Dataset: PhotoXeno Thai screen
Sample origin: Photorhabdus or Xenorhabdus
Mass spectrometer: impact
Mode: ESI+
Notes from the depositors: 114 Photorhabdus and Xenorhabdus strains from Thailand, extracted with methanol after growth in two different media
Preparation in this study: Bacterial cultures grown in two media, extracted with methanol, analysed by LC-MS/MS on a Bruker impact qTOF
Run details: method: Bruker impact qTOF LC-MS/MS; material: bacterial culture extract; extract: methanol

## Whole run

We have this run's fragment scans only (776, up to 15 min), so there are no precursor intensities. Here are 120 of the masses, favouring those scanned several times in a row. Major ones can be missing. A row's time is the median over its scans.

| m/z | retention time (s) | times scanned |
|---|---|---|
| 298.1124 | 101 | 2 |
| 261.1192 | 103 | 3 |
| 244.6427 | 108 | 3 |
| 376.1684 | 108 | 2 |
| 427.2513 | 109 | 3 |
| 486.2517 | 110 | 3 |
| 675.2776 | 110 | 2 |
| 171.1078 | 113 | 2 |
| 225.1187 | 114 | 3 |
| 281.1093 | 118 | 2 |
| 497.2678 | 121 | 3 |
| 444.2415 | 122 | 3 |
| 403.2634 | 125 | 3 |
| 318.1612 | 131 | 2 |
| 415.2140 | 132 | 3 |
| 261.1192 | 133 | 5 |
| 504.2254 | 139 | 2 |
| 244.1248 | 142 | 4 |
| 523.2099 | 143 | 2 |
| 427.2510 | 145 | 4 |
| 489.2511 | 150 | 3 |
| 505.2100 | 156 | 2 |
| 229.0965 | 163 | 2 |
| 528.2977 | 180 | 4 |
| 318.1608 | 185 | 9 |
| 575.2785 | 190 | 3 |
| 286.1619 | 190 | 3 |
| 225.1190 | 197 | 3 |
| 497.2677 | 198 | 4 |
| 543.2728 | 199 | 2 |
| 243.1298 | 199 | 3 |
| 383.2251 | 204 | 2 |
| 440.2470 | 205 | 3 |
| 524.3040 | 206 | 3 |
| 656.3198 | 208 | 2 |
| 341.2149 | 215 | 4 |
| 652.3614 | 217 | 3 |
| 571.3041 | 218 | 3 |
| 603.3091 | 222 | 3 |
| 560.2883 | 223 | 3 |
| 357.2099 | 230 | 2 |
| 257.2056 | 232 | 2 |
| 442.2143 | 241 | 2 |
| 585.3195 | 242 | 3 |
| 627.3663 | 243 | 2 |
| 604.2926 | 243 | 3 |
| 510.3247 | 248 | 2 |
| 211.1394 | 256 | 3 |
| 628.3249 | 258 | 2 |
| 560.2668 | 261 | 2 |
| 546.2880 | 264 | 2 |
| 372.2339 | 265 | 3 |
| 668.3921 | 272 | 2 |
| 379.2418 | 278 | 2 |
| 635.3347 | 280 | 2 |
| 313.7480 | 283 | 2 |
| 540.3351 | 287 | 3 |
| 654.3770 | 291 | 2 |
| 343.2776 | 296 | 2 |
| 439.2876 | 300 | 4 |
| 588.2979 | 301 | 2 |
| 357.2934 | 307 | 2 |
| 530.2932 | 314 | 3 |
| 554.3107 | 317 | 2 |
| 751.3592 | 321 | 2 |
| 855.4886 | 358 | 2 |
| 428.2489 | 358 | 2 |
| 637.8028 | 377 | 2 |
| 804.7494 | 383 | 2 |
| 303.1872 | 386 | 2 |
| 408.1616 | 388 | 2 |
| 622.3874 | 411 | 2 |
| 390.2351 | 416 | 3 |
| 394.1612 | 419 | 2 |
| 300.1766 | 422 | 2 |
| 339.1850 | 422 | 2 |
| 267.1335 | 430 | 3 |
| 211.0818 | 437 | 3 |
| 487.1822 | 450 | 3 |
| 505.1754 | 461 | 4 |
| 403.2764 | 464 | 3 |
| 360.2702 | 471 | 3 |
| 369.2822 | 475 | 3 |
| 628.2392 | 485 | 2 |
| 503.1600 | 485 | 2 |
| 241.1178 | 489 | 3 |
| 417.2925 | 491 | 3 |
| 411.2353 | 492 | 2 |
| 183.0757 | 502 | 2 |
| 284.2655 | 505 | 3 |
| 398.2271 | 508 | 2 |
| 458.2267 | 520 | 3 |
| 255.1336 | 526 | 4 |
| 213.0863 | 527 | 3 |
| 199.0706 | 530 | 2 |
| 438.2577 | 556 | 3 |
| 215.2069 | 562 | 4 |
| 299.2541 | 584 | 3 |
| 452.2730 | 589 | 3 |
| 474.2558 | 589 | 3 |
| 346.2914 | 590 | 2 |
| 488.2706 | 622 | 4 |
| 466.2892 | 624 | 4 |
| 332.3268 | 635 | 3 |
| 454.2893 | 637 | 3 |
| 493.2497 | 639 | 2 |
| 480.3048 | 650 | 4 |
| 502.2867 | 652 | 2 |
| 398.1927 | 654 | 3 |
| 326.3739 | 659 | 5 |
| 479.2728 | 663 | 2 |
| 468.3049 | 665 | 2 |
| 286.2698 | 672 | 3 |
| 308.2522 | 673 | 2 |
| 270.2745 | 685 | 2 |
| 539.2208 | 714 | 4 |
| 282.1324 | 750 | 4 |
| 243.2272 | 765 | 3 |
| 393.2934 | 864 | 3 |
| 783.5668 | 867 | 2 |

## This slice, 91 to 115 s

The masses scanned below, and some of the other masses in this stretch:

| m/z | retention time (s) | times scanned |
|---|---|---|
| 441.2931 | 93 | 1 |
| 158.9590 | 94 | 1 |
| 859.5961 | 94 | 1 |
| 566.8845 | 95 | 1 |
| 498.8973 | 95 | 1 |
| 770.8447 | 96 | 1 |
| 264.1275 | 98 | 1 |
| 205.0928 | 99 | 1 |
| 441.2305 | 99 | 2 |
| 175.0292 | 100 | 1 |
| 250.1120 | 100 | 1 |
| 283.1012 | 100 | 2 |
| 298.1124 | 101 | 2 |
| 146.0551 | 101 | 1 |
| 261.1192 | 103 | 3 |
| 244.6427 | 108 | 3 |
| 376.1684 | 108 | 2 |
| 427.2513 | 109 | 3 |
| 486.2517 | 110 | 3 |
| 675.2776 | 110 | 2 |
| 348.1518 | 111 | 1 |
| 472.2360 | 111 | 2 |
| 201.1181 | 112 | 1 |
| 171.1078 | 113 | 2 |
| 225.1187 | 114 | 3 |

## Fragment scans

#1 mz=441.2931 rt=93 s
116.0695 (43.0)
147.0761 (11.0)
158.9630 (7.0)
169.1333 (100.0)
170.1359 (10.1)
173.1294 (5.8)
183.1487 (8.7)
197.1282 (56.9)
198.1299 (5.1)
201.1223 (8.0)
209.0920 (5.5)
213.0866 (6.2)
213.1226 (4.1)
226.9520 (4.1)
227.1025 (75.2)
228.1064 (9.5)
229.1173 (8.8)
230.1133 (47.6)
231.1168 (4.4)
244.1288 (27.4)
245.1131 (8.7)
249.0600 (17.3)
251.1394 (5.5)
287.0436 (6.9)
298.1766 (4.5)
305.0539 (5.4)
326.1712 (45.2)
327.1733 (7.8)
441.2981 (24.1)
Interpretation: Low-mass fragments fit 116.0695 C5H10NO2+. Ranked ion formulas (unconfirmed): C23H41N2O6+, score 0.19.

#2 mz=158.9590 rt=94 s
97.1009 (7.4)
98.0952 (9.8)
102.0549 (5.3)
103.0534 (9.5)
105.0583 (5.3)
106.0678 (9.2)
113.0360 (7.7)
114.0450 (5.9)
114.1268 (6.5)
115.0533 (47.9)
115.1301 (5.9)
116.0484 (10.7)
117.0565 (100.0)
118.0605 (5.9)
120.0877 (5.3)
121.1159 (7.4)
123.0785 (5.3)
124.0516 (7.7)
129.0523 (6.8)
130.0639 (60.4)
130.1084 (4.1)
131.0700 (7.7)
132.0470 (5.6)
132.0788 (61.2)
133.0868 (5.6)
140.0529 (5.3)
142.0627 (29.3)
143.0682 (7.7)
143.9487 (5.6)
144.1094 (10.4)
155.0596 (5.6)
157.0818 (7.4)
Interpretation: No annotation.

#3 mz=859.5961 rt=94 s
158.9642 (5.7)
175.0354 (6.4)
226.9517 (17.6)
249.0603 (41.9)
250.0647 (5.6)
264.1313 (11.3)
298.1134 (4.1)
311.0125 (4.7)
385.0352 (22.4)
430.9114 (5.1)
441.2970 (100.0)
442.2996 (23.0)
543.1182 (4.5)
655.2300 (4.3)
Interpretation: Tentative composition C52H84NaO8+. This scan alone may not settle the call.
Chance of each structure for C26H42O4 [2M+Na]+: 0.21 Diisononyl phthalate, CC(C)CCCCCCOC(=O)c1ccccc1C(=O)OCCCCCCC(C)C; 0.08 bis(2,4-dimethylheptyl) benzene-1,2-dicarboxylate, CCCC(C)CC(C)COC(=O)c1ccccc1C(=O)OCC(C)CC(C)CCC; 0.07 Bis(3,5,5-trimethylhexyl) phthalate, CC(CCOC(=O)c1ccccc1C(=O)OCCC(C)CC(C)(C)C)CC(C)(C)C; 0.04 Dinonyl phthalate, CCCCCCCCCOC(=O)c1ccccc1C(=O)OCCCCCCCCC; 0.03 bis(2,6-dimethylheptyl) benzene-1,2-dicarboxylate, CC(C)CCCC(C)COC(=O)c1ccccc1C(=O)OCC(C)CCCC(C)C; 0.57 something else

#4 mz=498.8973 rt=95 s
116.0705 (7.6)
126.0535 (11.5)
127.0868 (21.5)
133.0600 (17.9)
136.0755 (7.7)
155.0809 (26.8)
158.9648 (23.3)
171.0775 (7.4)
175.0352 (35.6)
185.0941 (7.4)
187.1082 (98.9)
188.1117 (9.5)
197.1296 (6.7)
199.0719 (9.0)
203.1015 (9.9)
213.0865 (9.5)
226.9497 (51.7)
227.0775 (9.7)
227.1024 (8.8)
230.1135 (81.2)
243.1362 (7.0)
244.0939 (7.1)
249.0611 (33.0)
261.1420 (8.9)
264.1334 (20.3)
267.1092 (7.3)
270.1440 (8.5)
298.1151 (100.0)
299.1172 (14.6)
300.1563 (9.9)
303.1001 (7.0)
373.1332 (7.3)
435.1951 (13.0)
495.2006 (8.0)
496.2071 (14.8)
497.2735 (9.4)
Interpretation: Likely salt cluster ion. This scan alone may not settle the call.

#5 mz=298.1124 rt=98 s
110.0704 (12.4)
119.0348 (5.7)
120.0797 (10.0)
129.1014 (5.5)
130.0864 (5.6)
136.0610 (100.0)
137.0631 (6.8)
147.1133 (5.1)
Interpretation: Composition C11H16N5O5+; not identified further. Likely class: Purine nucleosides.

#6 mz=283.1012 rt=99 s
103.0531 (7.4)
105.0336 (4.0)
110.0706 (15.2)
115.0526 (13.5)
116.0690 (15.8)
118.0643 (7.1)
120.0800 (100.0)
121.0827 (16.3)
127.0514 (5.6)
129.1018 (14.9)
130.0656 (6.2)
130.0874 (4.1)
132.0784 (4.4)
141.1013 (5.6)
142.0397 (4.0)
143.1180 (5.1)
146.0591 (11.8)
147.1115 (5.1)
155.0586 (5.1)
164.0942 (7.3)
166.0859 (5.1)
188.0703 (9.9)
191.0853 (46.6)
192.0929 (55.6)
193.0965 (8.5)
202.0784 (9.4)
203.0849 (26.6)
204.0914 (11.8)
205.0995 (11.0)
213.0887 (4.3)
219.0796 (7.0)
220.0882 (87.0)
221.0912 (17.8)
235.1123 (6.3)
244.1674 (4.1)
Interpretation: Tentative composition C14H16N2NaO3+. This ion alone may not settle the call.

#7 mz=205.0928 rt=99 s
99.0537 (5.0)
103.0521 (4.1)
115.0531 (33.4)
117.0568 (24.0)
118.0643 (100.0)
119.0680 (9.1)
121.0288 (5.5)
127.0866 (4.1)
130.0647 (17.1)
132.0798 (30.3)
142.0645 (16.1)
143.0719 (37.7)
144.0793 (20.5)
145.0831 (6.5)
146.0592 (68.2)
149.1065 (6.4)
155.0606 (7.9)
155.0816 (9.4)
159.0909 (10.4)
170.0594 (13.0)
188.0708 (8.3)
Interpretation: Peaks explained: 146.0592 C9H8NO+, 132.0798 C9H10N+, 118.0643 C8H8N+, 115.0531 C9H7+. Likely Tryptophan, NC(Cc1c[nH]c2ccccc12)C(=O)O (C11H12N2O2, [M+H]+). Likely class: Indoles and derivatives.
Chance of each structure for C11H12N2O2 [M+H]+: 0.71 Tryptophan, NC(Cc1c[nH]c2ccccc12)C(=O)O; 0.29 something else

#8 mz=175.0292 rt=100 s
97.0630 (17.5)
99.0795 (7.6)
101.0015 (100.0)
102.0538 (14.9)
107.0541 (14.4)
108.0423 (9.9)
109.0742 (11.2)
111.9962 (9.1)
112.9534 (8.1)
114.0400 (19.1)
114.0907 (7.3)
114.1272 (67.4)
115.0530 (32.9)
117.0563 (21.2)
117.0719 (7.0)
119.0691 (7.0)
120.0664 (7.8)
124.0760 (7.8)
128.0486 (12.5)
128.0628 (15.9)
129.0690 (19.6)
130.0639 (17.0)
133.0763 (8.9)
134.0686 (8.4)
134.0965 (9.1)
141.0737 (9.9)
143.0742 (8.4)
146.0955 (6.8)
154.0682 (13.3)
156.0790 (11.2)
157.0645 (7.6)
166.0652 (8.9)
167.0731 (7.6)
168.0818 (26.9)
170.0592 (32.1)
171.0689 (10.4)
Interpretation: Low-mass fragments fit 102.0538 C4H8NO2+.

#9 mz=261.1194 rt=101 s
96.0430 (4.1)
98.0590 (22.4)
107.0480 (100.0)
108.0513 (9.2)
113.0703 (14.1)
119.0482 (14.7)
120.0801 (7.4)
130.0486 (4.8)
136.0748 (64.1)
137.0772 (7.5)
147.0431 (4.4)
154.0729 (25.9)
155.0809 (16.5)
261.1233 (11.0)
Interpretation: Assigned ions: 155.0809 C7H11N2O2+, 136.0748 C8H10NO+, 119.0482 C8H7O+, 113.0703 C5H9N2O+, 107.0480 C7H7O+, 98.0590 C5H8NO+. Likely cyclo(tyrosyl-prolyl), O=C1NC(Cc2ccc(O)cc2)C(=O)N2CCCC12 or a close isomer (C14H16N2O3, [M+H]+). Likely class: Carboxylic acids and derivatives.

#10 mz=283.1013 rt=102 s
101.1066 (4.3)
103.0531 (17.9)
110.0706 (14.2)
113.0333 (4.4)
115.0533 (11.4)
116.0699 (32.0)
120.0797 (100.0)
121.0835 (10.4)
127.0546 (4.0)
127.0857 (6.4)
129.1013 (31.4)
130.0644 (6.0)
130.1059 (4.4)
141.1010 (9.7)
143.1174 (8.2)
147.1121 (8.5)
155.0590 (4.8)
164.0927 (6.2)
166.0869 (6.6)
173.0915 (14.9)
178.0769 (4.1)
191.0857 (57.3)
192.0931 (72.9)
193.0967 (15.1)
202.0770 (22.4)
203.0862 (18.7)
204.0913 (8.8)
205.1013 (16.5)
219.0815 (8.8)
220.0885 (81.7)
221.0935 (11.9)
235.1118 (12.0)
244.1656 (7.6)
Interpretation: Elutes with scan 9, and the two masses fit one molecule, C14H16N2O3, as [M+H]+ there and [M+Na]+ here. That would make the ion C14H16N2NaO3+.

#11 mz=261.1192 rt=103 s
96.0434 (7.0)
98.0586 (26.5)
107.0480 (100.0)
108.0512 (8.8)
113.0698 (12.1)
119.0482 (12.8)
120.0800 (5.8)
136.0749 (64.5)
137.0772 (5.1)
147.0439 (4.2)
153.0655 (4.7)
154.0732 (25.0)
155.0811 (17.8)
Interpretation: Likely cyclo(tyrosyl-prolyl), O=C1NC(Cc2ccc(O)cc2)C(=O)N2CCCC12 or a close isomer (C14H16N2O3, [M+H]+). Likely class: Carboxylic acids and derivatives.

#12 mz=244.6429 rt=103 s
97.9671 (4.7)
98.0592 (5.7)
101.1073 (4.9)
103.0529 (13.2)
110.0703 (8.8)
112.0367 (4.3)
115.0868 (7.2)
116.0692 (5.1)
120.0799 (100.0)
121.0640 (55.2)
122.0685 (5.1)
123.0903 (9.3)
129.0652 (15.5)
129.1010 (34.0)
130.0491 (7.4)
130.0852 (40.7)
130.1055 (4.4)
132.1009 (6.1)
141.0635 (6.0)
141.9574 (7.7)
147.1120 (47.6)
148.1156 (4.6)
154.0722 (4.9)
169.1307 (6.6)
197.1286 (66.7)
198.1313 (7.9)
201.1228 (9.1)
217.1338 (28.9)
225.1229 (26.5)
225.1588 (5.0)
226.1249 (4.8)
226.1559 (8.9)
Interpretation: Unassigned.

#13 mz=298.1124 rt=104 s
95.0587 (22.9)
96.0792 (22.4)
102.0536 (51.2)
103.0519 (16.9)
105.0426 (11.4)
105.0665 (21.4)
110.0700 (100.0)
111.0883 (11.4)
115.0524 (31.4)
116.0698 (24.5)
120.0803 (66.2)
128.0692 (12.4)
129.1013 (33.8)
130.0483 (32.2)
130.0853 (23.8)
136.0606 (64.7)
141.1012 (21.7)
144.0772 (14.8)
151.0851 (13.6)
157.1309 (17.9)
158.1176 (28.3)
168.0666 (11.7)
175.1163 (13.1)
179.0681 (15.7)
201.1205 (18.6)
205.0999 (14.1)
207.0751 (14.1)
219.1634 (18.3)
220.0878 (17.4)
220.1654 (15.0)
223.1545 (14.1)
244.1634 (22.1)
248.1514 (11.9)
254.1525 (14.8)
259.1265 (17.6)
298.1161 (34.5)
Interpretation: Neutral losses: C6H10O5 to 136.0606. Composition C11H16N5O5+; not identified further. Likely class: Purine nucleosides. This scan alone may not settle the call.

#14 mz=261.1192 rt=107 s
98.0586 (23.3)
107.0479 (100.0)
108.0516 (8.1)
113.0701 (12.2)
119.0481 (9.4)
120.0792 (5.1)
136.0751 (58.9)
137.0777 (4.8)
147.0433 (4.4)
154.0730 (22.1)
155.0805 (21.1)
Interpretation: Likely cyclo(tyrosyl-prolyl), O=C1NC(Cc2ccc(O)cc2)C(=O)N2CCCC12 or a close isomer (C14H16N2O3, [M+H]+). Likely class: Carboxylic acids and derivatives.

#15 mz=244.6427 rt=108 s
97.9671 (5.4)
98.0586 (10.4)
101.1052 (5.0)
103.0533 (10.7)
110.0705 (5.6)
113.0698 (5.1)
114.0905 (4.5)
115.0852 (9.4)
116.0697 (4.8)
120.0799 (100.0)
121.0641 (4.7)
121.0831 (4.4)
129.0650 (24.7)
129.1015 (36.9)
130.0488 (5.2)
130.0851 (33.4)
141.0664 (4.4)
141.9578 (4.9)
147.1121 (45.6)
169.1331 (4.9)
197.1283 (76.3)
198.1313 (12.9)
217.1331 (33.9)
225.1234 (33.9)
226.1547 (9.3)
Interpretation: No annotation.

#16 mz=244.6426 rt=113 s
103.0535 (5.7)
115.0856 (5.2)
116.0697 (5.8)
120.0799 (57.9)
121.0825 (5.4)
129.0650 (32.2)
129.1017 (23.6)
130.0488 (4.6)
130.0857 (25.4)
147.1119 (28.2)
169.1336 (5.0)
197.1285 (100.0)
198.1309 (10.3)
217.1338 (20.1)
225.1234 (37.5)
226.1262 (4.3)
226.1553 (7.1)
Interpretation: No annotation.

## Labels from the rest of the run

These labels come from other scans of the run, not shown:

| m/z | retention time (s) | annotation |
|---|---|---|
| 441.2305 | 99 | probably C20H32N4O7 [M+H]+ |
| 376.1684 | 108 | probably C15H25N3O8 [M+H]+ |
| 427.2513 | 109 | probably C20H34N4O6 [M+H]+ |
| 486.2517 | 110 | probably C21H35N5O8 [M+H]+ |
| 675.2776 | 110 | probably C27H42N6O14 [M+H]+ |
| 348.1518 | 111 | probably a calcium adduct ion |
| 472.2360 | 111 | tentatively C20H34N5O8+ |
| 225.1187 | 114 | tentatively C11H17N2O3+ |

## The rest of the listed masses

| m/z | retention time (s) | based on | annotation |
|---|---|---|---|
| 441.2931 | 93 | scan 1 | unknown |
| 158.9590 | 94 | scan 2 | unknown |
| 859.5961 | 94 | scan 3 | tentatively C52H84NaO8+ |
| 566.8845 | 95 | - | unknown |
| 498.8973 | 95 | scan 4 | probably a salt cluster ion |
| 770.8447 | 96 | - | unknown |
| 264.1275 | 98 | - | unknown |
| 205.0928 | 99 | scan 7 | likely Tryptophan, C11H12N2O2 [M+H]+ |
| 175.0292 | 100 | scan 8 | unknown |
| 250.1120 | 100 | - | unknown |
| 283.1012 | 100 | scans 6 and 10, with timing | probably [M+Na]+ of the molecule that gives 261.1192 (likely cyclo(tyrosyl-prolyl) or an isomer) |
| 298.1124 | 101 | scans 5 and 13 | C11H16N5O5+ |
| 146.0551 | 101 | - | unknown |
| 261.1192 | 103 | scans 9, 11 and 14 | likely cyclo(tyrosyl-prolyl) or an isomer, C14H16N2O3 [M+H]+ |
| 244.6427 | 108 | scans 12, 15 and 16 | unknown |
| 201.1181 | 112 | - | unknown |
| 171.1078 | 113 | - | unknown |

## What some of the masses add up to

- At 103 s, 2 masses probably come from one molecule, likely cyclo(tyrosyl-prolyl) or an isomer (C14H16N2O3): 261.1192 [M+H]+ and 283.1012 [M+Na]+.